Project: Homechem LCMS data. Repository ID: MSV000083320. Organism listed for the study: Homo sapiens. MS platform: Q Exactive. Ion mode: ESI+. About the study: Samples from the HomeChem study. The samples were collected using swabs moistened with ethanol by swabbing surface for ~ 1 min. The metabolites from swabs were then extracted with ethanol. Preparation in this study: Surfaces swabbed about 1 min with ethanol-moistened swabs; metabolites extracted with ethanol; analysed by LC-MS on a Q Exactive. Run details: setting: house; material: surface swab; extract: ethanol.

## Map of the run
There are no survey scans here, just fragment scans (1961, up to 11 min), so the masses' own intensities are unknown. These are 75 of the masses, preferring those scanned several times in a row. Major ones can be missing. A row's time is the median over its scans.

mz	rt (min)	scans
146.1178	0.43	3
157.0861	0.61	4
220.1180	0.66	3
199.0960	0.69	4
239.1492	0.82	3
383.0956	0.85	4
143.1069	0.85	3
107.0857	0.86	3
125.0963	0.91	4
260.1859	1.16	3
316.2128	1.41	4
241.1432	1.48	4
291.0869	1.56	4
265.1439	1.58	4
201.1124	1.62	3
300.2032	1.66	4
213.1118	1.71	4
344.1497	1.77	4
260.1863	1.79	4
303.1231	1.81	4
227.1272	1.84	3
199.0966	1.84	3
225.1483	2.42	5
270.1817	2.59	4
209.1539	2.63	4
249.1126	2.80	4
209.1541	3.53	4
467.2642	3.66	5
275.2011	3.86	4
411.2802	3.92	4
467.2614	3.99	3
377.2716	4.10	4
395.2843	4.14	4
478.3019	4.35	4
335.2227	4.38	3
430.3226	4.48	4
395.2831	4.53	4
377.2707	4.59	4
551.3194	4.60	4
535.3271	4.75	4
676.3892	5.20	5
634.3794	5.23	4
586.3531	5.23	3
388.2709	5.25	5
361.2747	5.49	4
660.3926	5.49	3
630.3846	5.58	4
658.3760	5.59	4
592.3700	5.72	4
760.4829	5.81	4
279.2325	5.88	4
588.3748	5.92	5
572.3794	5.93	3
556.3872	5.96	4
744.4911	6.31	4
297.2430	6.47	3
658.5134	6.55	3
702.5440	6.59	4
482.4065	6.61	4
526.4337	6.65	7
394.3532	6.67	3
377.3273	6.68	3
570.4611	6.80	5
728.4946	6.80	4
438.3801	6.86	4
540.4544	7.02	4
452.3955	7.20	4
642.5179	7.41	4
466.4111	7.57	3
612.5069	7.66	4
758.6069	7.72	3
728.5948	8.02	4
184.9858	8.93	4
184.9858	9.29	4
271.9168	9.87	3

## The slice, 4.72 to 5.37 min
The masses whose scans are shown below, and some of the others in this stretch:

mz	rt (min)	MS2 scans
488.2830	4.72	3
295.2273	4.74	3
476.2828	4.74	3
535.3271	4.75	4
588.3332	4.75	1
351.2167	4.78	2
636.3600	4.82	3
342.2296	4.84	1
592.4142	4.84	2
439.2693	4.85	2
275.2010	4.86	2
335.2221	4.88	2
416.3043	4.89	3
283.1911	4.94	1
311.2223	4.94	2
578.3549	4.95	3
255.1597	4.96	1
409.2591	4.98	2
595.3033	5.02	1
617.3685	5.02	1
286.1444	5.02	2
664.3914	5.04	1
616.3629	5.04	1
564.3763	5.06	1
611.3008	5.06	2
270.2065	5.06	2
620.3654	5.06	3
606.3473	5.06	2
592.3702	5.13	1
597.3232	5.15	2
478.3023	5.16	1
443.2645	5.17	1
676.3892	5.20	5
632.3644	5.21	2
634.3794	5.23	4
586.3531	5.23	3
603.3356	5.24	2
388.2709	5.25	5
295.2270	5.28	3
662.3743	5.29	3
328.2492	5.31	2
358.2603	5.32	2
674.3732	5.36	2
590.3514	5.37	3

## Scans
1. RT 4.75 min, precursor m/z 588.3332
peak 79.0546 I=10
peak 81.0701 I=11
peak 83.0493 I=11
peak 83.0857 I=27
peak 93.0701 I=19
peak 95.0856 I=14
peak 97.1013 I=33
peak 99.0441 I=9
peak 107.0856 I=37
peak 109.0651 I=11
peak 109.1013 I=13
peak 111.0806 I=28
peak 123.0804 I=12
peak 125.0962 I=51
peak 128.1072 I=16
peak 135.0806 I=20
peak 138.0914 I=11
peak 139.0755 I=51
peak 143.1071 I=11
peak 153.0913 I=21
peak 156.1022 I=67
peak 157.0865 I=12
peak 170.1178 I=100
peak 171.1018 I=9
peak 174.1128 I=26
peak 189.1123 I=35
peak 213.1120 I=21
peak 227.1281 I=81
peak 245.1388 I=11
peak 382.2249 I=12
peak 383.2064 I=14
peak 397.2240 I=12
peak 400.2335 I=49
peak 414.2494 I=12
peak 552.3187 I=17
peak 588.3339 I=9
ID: Fragments with one fitting formula: 174.1128 C8H16NO3+, 171.1018 C9H15O3+, 170.1178 C9H16NO2+, 157.0865 C8H13O3+, 156.1022 C8H14NO2+, 143.1071 C8H15O2+, 138.0914 C8H12NO+, 128.1072 C7H14NO+, 111.0806 C7H11O+, 109.1013 C8H13+, 109.0651 C7H9O+, 107.0856 C8H11+, 99.0441 C5H7O2+, 97.1013 C7H13+, 95.0856 C7H11+, 93.0701 C7H9+, 83.0857 C6H11+, 83.0493 C5H7O+, 81.0701 C6H9+, 79.0546 C6H7+.

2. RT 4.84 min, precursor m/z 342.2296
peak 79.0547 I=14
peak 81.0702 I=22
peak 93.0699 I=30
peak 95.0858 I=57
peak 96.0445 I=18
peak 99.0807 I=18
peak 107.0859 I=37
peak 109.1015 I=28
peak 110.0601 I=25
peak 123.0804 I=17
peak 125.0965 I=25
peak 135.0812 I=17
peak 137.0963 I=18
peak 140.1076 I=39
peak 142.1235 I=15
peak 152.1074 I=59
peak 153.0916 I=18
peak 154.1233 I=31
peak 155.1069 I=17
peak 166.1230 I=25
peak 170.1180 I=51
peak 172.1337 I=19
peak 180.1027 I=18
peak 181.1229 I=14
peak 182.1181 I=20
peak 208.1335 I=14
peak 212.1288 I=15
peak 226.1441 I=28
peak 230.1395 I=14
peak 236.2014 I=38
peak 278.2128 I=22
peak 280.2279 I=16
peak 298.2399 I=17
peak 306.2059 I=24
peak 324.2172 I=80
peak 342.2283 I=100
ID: Neutral losses: CO2 to 298.2399, CH2O2 + H2O to 278.2128. Fragments with one fitting formula: 172.1337 C9H18NO2+, 170.1180 C9H16NO2+, 166.1230 C10H16NO+, 155.1069 C9H15O2+, 154.1233 C9H16NO+, 153.0916 C9H13O2+, 152.1074 C9H14NO+, 142.1235 C8H16NO+, 140.1076 C8H14NO+, 137.0963 C9H13O+, 110.0601 C6H8NO+, 109.1015 C8H13+, 107.0859 C8H11+, 99.0807 C6H11O+, 96.0445 C5H6NO+, 95.0858 C7H11+, 93.0699 C7H9+, 81.0702 C6H9+, 79.0547 C6H7+.

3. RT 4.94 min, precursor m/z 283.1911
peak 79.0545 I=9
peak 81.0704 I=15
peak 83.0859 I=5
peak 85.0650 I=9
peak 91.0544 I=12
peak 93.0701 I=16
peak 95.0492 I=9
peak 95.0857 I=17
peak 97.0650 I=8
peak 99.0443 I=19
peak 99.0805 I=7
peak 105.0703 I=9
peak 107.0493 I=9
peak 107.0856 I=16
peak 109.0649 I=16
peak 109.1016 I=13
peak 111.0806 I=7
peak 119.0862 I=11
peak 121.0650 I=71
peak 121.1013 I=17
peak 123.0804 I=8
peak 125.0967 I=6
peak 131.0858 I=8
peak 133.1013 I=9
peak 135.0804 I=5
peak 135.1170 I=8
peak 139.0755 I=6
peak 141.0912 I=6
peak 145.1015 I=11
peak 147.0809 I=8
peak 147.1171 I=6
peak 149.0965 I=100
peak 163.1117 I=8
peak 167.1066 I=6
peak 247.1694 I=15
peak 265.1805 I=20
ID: Ion formula C16H27O4+; adduct and structure open.
Peak assignments: 79.0545: C6H7+; 81.0704: C6H9+; 83.0859: C6H11+; 85.0650: C5H9O+ (C11H18O3 lost); 91.0544: C7H7+ (C9H20O4 lost); 93.0701: C7H9+ (C9H18O4 lost); 95.0492: C6H7O+ (C10H20O3 lost); 95.0857: C7H11+ (C9H16O4 lost); 97.0650: C6H9O+ (C10H18O3 lost); 99.0443: C5H7O2+ (C11H20O2 lost); 99.0805: C6H11O+ (C10H16O3 lost); 105.0703: C8H9+ (C8H18O4 lost); 107.0493: C7H7O+ (C9H20O3 lost); 107.0856: C8H11+ (C8H16O4 lost); 109.0649: C7H9O+ (C9H18O3 lost); 109.1016: C8H13+ (C8H14O4 lost); 111.0806: C7H11O+ (C9H16O3 lost); 119.0862: C9H11+ (C7H16O4 lost); 121.0650: C8H9O+ (C8H18O3 lost); 131.0858: C10H11+; 133.1013: C10H13+ (C6H14O4 lost); 135.1170: C10H15+ (C6H12O4 lost); 139.0755: C8H11O2+ (C8H16O2 lost); 141.0912: C8H13O2+ (C8H14O2 lost); 145.1015: C11H13+; 147.0809: C10H11O+; 147.1171: C11H15+ (C5H12O4 lost); 149.0965: C10H13O+ (C6H14O3 lost); 163.1117: C11H15O+ (C5H12O3 lost); 167.1066: C10H15O2+ (C6H12O2 lost); 247.1694: C16H23O2+ (2 H2O lost); 265.1805: C16H25O3+ (H2O lost)

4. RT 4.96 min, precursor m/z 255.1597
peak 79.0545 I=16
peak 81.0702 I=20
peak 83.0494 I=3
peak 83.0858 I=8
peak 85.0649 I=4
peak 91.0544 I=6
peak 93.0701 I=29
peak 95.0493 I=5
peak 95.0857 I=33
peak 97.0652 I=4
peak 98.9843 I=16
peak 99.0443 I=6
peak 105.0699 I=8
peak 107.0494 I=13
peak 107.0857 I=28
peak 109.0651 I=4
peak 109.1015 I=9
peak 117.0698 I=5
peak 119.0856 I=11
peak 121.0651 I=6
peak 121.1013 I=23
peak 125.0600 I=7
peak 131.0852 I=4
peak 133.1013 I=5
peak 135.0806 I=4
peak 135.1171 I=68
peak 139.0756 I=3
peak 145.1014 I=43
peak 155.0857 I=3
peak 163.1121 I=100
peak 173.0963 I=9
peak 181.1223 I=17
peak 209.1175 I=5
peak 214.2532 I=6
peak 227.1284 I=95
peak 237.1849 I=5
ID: Likely formula C14H22O4 ([M+H]+, ion C14H23O4+).
Peak assignments: 79.0545: C6H7+ (C8H16O4 lost); 81.0702: C6H9+ (C8H14O4 lost); 83.0858: C6H11+ (C8H12O4 lost); 91.0544: C7H7+ (C7H16O4 lost); 93.0701: C7H9+ (C7H14O4 lost); 95.0493: C6H7O+ (C8H16O3 lost); 95.0857: C7H11+ (C7H12O4 lost); 99.0443: C5H7O2+ (C9H16O2 lost); 105.0699: C8H9+ (C6H14O4 lost); 107.0494: C7H7O+ (C7H16O3 lost); 107.0857: C8H11+ (C6H12O4 lost); 109.1015: C8H13+ (C6H10O4 lost); 117.0698: C9H9+; 119.0856: C9H11+ (C5H12O4 lost); 121.0651: C8H9O+ (C6H14O3 lost); 125.0600: C7H9O2+ (C7H14O2 lost); 133.1013: C10H13+ (C4H10O4 lost); 135.1171: C10H15+ (C4H8O4 lost); 145.1014: C11H13+; 163.1121: C11H15O+ (C3H8O3 lost); 173.0963: C12H13O+; 181.1223: C11H17O2+ (C3H6O2 lost); 209.1175: C12H17O3+ (C2H6O lost); 227.1284: C12H19O4+ (C2H4 lost)

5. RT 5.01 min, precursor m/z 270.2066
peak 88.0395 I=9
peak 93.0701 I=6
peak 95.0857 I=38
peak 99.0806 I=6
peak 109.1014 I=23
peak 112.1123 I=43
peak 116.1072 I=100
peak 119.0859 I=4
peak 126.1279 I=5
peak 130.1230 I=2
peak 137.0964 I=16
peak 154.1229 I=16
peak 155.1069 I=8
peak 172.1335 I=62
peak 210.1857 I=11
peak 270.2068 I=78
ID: Ion formula C15H28NO3+; adduct and structure open. Class: Fatty Acyls.
Peak assignments: 88.0395: C3H6NO2+ (C12H22O lost); 93.0701: C7H9+ (C8H19NO3 lost); 95.0857: C7H11+ (C8H17NO3 lost); 99.0806: C6H11O+ (C9H17NO2 lost); 109.1014: C8H13+ (C7H15NO3 lost); 112.1123: C7H14N+ (C8H14O3 lost); 116.1072: C6H14NO+ (C9H14O2 lost); 119.0859: C9H11+; 126.1279: C8H16N+ (C7H12O3 lost); 137.0964: C9H13O+ (C6H15NO2 lost); 154.1229: C9H16NO+ (C6H12O2 lost); 155.1069: C9H15O2+ (C6H13NO lost); 172.1335: C9H18NO2+ (C6H10O lost); 210.1857: C13H24NO+ (C2H4O2 lost); 270.2068: precursor

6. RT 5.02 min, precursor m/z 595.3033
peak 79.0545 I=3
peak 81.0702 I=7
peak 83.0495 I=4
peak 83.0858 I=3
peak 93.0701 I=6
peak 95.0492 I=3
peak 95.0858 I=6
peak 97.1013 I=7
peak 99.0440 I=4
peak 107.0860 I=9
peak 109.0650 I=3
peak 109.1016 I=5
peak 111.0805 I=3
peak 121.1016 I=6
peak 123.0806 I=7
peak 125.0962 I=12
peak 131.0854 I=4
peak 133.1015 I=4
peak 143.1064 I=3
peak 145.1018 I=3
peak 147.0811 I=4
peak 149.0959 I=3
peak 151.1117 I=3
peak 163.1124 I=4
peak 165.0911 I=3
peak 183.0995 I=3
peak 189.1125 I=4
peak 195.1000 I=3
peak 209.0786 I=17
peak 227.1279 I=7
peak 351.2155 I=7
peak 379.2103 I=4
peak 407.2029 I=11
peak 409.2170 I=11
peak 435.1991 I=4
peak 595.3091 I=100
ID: Fragments with one fitting formula: 163.1124 C11H15O+, 151.1117 C10H15O+, 145.1018 C11H13+, 133.1015 C10H13+, 131.0854 C10H11+, 111.0805 C7H11O+, 109.1016 C8H13+, 109.0650 C7H9O+, 107.0860 C8H11+, 99.0440 C5H7O2+, 97.1013 C7H13+, 95.0858 C7H11+, 95.0492 C6H7O+, 93.0701 C7H9+, 83.0858 C6H11+, 83.0495 C5H7O+, 81.0702 C6H9+, 79.0545 C6H7+.

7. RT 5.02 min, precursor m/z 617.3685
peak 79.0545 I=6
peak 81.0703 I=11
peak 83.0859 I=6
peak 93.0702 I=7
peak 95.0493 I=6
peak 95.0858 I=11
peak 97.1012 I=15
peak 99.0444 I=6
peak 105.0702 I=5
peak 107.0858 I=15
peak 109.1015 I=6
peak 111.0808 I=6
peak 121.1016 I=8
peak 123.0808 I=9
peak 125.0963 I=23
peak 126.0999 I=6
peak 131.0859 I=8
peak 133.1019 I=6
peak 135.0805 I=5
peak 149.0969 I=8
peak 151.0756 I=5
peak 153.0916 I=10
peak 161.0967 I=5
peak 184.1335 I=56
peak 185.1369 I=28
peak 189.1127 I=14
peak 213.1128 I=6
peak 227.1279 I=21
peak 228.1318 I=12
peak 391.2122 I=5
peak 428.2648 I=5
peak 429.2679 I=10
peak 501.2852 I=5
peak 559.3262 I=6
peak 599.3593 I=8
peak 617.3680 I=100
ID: Neutral losses: H2O to 599.3593. Fragments with one fitting formula: 153.0916 C9H13O2+, 149.0969 C10H13O+, 133.1019 C10H13+, 131.0859 C10H11+, 111.0808 C7H11O+, 109.1015 C8H13+, 107.0858 C8H11+, 105.0702 C8H9+, 99.0444 C5H7O2+, 97.1012 C7H13+, 95.0858 C7H11+, 95.0493 C6H7O+, 93.0702 C7H9+, 83.0859 C6H11+, 81.0703 C6H9+, 79.0545 C6H7+.

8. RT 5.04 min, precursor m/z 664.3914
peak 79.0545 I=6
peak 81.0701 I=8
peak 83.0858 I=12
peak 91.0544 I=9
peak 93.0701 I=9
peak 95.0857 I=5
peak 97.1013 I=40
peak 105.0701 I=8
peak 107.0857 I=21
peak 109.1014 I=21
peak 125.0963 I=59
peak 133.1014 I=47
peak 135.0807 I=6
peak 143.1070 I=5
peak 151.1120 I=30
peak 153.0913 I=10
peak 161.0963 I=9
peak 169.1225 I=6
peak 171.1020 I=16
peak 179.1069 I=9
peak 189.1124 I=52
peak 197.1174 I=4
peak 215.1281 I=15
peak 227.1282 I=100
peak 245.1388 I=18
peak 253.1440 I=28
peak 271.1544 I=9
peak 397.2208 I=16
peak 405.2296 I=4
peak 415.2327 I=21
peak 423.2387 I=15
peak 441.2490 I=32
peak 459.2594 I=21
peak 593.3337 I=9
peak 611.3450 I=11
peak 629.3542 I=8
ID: Likely formula C32H54O13 ([M+NH4]+, ion C32H58NO13+).
Peak assignments: 79.0545: C6H7+; 81.0701: C6H9+; 83.0858: C6H11+; 91.0544: C7H7+; 93.0701: C7H9+; 95.0857: C7H11+; 97.1013: C7H13+; 105.0701: C8H9+; 107.0857: C8H11+; 109.1014: C8H13+; 133.1014: C10H13+; 143.1070: C8H15O2+; 151.1120: C10H15O+; 153.0913: C9H13O2+; 161.0963: C11H13O+; 169.1225: C10H17O2+; 171.1020: C9H15O3+; 179.1069: C11H15O2+; 189.1124: C9H17O4+; 215.1281: C11H19O4+; 227.1282: C12H19O4+; 245.1388: C12H21O5+; 253.1440: C14H21O4+; 271.1544: C14H23O5+; 415.2327: C21H35O8+; 441.2490: C23H37O8+; 459.2594: C23H39O9+; 593.3337: C32H49O10+; 611.3450: C32H51O11+ (2 H2O + NH3 lost); 629.3542: C32H53O12+ (H2O + NH3 lost)

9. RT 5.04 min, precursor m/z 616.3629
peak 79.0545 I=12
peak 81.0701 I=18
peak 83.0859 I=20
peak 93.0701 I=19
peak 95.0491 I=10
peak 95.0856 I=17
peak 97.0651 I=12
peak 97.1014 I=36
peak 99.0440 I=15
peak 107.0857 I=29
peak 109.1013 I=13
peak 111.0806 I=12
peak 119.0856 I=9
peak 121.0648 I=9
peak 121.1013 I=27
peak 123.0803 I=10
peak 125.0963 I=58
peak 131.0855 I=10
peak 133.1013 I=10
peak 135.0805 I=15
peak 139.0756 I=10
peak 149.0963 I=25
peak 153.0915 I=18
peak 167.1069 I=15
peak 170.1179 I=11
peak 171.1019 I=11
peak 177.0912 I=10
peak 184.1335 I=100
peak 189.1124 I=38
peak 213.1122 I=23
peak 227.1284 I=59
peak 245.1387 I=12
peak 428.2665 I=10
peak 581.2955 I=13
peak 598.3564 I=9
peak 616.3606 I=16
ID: Fragments with one fitting formula: 171.1019 C9H15O3+, 170.1179 C9H16NO2+, 149.0963 C10H13O+, 133.1013 C10H13+, 131.0855 C10H11+, 121.0648 C8H9O+, 119.0856 C9H11+, 111.0806 C7H11O+, 109.1013 C8H13+, 107.0857 C8H11+, 99.0440 C5H7O2+, 97.1014 C7H13+, 97.0651 C6H9O+, 95.0856 C7H11+, 95.0491 C6H7O+, 93.0701 C7H9+, 83.0859 C6H11+, 81.0701 C6H9+, 79.0545 C6H7+. Ranked ion formulas (unconfirmed): C31H55NO9P+, score 0.38; C38H50NO6+, score 0.12.

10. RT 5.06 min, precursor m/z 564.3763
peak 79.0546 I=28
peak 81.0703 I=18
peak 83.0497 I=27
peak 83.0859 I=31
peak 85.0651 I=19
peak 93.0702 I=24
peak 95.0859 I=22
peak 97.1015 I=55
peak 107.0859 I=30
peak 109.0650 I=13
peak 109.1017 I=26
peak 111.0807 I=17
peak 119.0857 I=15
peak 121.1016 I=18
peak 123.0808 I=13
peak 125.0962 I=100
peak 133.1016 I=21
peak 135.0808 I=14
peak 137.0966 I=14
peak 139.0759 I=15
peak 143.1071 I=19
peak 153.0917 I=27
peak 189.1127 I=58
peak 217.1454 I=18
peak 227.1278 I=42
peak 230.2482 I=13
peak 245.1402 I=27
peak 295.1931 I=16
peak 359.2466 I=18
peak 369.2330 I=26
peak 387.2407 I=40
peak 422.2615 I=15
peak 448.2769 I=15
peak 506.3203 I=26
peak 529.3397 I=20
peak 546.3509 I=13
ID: Likely formula C28H50O10 ([M+NH4]+, ion C28H54NO10+).
Peak assignments: 79.0546: C6H7+; 81.0703: C6H9+; 83.0497: C5H7O+; 83.0859: C6H11+; 85.0651: C5H9O+; 93.0702: C7H9+; 95.0859: C7H11+; 97.1015: C7H13+; 107.0859: C8H11+; 109.0650: C7H9O+; 109.1017: C8H13+; 111.0807: C7H11O+; 119.0857: C9H11+; 133.1016: C10H13+; 137.0966: C9H13O+; 139.0759: C8H11O2+; 143.1071: C8H15O2+; 153.0917: C9H13O2+; 189.1127: C9H17O4+; 227.1278: C12H19O4+; 230.2482: C14H32NO+; 295.1931: C20H25NO+•; 529.3397: C28H49O9+ (H2O + NH3 lost)

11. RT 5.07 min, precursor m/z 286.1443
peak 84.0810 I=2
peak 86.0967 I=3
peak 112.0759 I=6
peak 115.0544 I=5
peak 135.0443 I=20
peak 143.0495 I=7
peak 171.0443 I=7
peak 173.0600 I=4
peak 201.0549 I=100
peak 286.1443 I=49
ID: [M+H]+, C17H19NO3, O=C(C=CC=Cc1ccc2c(c1)OCO2)N1CCCCC1, Piperine [level 2].
Peak assignments: 84.0810: C5H10N+ tetrahydropyridinium (piperidine type); 86.0967: C5H12N+ (*N1CCCCC1); 112.0759: C6H10NO+ (*C(=O)N1CCCCC1); 115.0544: C9H7+ (C8H13NO3 lost); 135.0443: C8H7O2+ (C9H13NO lost); 143.0495: C10H7O+ (C7H13NO2 lost); 171.0443: C11H7O2+ (C6H13NO lost); 173.0600: C11H9O2+ (*C=CC=Cc1ccc2c(c1)OCO2); 201.0549: C12H9O3+ (*C(=O)C=CC=Cc1ccc2c(c1)OCO2); 286.1443: precursor

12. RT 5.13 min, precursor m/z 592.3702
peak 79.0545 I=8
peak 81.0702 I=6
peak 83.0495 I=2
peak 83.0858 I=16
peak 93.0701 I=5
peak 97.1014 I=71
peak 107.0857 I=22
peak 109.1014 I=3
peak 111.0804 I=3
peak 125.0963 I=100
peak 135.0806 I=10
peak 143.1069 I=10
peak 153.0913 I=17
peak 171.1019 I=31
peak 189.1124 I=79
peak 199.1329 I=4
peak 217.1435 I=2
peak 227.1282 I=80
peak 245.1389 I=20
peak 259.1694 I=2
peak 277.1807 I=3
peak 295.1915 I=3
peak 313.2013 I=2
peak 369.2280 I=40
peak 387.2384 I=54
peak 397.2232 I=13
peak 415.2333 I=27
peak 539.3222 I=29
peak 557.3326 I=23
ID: Likely formula C29H50O11 ([M+NH4]+, ion C29H54NO11+).
Peak assignments: 79.0545: C6H7+; 81.0702: C6H9+; 83.0858: C6H11+; 93.0701: C7H9+; 97.1014: C7H13+; 107.0857: C8H11+; 143.1069: C8H15O2+; 153.0913: C9H13O2+; 171.1019: C9H15O3+; 189.1124: C9H17O4+; 227.1282: C12H19O4+; 245.1389: C12H21O5+; 369.2280: C20H33O6+; 387.2384: C20H35O7+; 415.2333: C21H35O8+ (C8H19NO3 lost); 539.3222: C29H47O9+ (2 H2O + NH3 lost); 557.3326: C29H49O10+ (H2O + NH3 lost)

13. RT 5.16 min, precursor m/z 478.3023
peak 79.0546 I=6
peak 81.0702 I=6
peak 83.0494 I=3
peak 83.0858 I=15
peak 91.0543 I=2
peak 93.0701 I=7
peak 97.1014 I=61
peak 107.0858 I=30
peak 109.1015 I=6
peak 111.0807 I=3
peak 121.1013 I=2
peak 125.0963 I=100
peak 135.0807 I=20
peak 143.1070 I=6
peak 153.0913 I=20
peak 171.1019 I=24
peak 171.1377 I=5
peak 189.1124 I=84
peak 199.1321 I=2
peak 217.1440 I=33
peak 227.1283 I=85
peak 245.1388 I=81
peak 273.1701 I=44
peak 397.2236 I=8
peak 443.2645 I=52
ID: Likely formula C23H40O9 ([M+NH4]+, ion C23H44NO9+).
Structure candidates for C23H40O9 [M+NH4]+, most likely first: CCOC(=O)CCCCCCCC(=O)OCC(O)COC(=O)CCCCCCCC(=O)O (in silico), p=8%; CCOC(=O)CCCCCCCC(=O)OCC(CO)OC(=O)CCCCCCCC(=O)O (in silico), p=6%; CCOC(=O)CCCCCCCC(=O)OC(CO)COC(=O)CCCCCCCC(=O)O (in silico), p=3%; other, p=83%
Peak assignments: 79.0546: C6H7+; 81.0702: C6H9+; 83.0858: C6H11+; 93.0701: C7H9+; 97.1014: C7H13+; 107.0858: C8H11+; 109.1015: C8H13+; 143.1070: C8H15O2+; 153.0913: C9H13O2+; 171.1019: C9H15O3+; 171.1377: C10H19O2+; 189.1124: C9H17O4+; 217.1440: C11H21O4+; 227.1283: C12H19O4+; 245.1388: C12H21O5+; 273.1701: C14H25O5+; 397.2236: C21H33O7+; 443.2645: C23H39O8+ (H2O + NH3 lost)

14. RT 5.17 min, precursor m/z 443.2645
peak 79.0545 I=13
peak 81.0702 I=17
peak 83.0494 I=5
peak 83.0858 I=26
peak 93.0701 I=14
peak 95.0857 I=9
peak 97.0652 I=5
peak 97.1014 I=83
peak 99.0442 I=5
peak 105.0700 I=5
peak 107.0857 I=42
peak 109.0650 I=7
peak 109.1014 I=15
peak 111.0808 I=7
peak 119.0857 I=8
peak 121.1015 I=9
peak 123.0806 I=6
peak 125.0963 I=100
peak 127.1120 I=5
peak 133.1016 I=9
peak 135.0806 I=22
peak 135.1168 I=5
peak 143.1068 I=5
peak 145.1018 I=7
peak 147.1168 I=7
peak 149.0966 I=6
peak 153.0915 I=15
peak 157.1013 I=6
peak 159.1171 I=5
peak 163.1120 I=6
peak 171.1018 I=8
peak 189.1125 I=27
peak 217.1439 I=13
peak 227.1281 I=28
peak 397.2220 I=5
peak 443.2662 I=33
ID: Appears at about the same time as scan 13, and the two masses fit one molecule, C23H40O9, as [M+NH4]+ there and [M+H-H2O]+ here. So this ion is probably C23H39O8+.
Peak assignments: 79.0545: C6H7+; 81.0702: C6H9+; 83.0494: C5H7O+; 83.0858: C6H11+; 93.0701: C7H9+; 95.0857: C7H11+; 97.0652: C6H9O+; 97.1014: C7H13+; 99.0442: C5H7O2+; 105.0700: C8H9+; 107.0857: C8H11+; 109.0650: C7H9O+; 109.1014: C8H13+; 111.0808: C7H11O+; 119.0857: C9H11+; 127.1120: C8H15O+; 133.1016: C10H13+; 135.1168: C10H15+; 143.1068: C8H15O2+; 145.1018: C11H13+; 147.1168: C11H15+; 149.0966: C10H13O+; 153.0915: C9H13O2+; 157.1013: C12H13+; 159.1171: C12H15+; 163.1120: C11H15O+; 171.1018: C9H15O3+; 189.1125: C9H17O4+; 217.1439: C11H21O4+; 227.1281: C12H19O4+; 397.2220: C21H33O7+ (C2H6O lost); 443.2662: precursor

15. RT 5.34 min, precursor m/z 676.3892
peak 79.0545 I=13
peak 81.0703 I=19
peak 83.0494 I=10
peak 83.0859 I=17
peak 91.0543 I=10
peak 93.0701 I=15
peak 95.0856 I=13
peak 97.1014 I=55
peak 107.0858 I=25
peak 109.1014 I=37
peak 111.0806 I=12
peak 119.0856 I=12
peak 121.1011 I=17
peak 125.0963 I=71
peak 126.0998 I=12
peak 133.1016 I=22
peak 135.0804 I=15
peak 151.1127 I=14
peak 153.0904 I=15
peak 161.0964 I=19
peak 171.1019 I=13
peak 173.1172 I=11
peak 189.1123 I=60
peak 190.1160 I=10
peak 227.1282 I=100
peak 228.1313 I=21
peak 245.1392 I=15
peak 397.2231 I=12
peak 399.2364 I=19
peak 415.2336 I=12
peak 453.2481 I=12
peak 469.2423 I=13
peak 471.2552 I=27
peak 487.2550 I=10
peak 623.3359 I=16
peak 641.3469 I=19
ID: Fragments with one fitting formula: 171.1019 C9H15O3+, 133.1016 C10H13+, 119.0856 C9H11+, 111.0806 C7H11O+, 109.1014 C8H13+, 107.0858 C8H11+, 97.1014 C7H13+, 95.0856 C7H11+, 93.0701 C7H9+, 91.0543 C7H7+, 83.0859 C6H11+, 83.0494 C5H7O+, 81.0703 C6H9+, 79.0545 C6H7+.

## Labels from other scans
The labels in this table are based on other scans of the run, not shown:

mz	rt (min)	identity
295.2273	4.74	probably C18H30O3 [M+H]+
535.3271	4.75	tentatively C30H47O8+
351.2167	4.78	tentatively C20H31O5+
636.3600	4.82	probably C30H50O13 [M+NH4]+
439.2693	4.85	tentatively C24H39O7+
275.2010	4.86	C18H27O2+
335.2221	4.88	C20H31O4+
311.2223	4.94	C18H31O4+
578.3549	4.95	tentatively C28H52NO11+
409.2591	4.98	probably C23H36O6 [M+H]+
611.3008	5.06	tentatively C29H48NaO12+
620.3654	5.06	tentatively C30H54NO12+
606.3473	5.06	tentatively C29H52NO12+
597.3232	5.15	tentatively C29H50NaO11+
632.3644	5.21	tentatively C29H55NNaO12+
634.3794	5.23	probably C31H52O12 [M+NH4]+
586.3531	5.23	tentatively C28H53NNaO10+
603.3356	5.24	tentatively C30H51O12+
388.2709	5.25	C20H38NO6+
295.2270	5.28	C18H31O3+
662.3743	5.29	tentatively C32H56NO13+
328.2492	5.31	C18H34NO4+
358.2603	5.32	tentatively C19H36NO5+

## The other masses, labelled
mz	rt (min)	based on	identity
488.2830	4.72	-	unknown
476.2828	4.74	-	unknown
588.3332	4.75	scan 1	unknown
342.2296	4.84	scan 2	unknown
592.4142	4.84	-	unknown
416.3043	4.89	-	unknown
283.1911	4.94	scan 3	C16H27O4+
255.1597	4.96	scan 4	probably C14H22O4 [M+H]+
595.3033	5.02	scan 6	unknown
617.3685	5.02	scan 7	unknown
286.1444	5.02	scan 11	putatively Piperine, C17H19NO3 [M+H]+
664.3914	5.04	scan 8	probably C32H54O13 [M+NH4]+
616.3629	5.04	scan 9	unknown
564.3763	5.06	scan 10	probably C28H50O10 [M+NH4]+
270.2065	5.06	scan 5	C15H28NO3+
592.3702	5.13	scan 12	probably C29H50O11 [M+NH4]+
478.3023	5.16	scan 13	probably C23H40O9 [M+NH4]+
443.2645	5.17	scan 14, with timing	probably [M+H-H2O]+ of the molecule that gives 478.3023 (C23H40O9)
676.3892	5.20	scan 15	unknown
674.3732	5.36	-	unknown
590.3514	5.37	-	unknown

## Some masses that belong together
- At 5.16 min, 2 masses probably come from one molecule, C23H40O9: 478.3023 [M+NH4]+ and 443.2645 [M+H-H2O]+.